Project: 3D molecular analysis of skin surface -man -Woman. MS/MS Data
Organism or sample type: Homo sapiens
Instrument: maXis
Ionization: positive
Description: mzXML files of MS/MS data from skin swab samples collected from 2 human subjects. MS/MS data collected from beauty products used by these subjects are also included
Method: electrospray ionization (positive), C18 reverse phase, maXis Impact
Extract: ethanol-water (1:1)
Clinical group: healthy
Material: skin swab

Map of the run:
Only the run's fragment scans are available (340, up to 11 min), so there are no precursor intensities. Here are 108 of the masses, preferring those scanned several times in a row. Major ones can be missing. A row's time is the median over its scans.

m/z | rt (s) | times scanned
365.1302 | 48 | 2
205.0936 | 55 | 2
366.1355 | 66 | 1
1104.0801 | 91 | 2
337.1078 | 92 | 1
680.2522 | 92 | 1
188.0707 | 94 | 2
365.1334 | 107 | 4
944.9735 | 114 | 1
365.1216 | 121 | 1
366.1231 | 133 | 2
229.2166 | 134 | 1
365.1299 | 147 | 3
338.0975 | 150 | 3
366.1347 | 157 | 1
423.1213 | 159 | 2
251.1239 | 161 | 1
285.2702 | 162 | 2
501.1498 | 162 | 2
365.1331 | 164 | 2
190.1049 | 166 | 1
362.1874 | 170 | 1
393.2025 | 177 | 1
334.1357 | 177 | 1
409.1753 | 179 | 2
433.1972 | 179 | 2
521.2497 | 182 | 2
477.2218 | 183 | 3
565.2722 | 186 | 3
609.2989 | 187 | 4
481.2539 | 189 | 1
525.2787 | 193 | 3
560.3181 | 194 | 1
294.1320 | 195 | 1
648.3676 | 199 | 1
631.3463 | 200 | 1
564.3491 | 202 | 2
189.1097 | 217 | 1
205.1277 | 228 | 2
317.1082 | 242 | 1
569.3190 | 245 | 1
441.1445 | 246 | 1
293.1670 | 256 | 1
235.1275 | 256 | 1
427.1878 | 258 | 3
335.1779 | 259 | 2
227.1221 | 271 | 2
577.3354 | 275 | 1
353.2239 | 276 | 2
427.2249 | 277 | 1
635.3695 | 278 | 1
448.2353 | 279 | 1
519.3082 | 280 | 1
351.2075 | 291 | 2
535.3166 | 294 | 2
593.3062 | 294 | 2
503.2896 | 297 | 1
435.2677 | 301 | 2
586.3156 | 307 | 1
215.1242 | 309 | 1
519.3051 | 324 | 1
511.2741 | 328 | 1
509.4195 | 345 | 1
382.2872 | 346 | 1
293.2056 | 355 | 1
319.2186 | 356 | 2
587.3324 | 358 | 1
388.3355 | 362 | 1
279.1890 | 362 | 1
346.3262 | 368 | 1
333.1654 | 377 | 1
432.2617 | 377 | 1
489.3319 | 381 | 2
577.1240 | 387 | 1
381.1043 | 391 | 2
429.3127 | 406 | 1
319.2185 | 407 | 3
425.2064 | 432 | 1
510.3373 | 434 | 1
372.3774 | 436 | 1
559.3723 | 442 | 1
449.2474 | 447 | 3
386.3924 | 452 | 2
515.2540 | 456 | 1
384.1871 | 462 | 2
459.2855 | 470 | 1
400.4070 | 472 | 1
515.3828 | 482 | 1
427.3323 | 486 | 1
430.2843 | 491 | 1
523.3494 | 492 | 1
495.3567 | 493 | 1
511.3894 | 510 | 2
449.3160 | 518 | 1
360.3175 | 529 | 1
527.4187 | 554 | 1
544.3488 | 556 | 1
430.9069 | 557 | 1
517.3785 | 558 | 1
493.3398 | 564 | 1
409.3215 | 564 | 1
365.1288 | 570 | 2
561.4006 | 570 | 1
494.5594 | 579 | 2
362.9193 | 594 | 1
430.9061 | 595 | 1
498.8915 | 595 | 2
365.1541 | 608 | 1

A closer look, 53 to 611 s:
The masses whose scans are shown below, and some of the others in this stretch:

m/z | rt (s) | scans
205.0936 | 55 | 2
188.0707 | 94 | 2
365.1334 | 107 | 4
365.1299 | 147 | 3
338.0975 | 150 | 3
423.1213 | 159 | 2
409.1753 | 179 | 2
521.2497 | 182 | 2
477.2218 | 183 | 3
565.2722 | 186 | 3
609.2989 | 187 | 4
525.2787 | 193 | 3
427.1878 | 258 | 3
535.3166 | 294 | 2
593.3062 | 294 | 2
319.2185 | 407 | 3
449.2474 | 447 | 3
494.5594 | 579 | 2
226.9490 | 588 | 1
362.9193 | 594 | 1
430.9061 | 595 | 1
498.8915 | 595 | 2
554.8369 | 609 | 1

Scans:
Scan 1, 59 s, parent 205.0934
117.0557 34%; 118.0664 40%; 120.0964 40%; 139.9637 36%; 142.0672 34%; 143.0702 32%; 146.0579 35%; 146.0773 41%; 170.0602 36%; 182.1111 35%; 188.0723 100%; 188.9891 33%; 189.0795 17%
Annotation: Tentative composition C6H13N4O4+. A better scan would help confirm this. Some main peaks are unassigned, so the spectrum may be mixed.

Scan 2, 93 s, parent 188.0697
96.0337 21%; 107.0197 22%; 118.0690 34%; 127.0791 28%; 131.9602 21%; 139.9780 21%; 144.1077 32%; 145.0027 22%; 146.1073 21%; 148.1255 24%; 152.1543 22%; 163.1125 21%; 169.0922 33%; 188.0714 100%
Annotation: Ion formula C11H10NO2+; adduct and structure open. A better scan would help confirm this. Some main peaks are unassigned, so the spectrum may be mixed.

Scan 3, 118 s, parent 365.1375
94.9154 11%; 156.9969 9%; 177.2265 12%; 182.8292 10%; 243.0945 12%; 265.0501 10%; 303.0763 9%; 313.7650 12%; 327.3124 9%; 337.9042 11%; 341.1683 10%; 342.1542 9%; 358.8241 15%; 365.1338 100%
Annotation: Tentative composition C20H22NaO5+. Another ion of the same compound would help confirm this.

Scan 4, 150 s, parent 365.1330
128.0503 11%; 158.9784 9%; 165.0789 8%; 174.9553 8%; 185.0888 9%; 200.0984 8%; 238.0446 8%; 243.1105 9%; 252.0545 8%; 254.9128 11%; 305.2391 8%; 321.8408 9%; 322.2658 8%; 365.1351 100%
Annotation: Tentative composition C20H22NaO5+. Another ion of the same compound would help confirm this.

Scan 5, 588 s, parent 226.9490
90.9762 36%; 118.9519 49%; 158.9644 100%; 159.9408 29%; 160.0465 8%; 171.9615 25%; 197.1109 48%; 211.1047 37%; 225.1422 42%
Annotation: Reads as salt cluster ion. A better scan would help confirm this.

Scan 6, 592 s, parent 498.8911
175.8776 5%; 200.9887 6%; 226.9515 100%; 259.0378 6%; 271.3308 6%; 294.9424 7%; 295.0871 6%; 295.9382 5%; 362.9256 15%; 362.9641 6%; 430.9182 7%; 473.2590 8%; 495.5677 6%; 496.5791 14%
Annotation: Reads as inorganic or metal-containing ion. A better scan would help confirm this.

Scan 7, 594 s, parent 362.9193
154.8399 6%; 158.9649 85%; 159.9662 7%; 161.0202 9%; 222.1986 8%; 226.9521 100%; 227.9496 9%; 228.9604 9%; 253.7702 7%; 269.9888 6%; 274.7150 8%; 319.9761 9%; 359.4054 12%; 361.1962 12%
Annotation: Reads as inorganic or metal-containing ion.

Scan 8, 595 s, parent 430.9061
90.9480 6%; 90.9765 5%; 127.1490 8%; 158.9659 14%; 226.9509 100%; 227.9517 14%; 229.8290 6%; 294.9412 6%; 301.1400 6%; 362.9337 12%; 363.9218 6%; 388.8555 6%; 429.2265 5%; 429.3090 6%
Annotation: Reads as inorganic or metal-containing ion.

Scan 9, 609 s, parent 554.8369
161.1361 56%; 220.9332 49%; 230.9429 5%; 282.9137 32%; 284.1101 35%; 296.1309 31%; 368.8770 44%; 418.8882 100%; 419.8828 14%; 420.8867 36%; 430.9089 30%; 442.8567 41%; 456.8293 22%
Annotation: Reads as inorganic or metal-containing ion.

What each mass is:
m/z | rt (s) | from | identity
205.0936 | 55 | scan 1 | tentatively C6H13N4O4+ (the spectrum may be mixed)
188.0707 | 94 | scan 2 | probably C11H10NO2+ (the spectrum may be mixed)
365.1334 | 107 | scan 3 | tentatively C20H22NaO5+
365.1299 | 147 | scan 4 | tentatively C20H22NaO5+
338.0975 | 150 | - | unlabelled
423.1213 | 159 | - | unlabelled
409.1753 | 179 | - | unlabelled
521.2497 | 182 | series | likely a PEG-type polymer or detergent, one of a series 44.026 Da apart in neutral mass
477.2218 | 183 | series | likely a PEG-type polymer or detergent, one of a series 44.026 Da apart in neutral mass
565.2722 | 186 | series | likely a PEG-type polymer or detergent, one of a series 44.026 Da apart in neutral mass
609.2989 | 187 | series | likely a PEG-type polymer or detergent, one of a series 44.026 Da apart in neutral mass
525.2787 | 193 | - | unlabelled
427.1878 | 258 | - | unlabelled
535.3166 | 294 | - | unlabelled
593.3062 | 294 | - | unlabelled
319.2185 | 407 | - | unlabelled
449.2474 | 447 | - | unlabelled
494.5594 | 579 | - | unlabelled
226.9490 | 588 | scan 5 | probably a salt cluster ion
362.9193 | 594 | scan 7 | probably an inorganic or metal-containing ion
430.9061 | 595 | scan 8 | probably an inorganic or metal-containing ion
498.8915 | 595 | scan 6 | probably an inorganic or metal-containing ion
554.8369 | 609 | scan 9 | probably an inorganic or metal-containing ion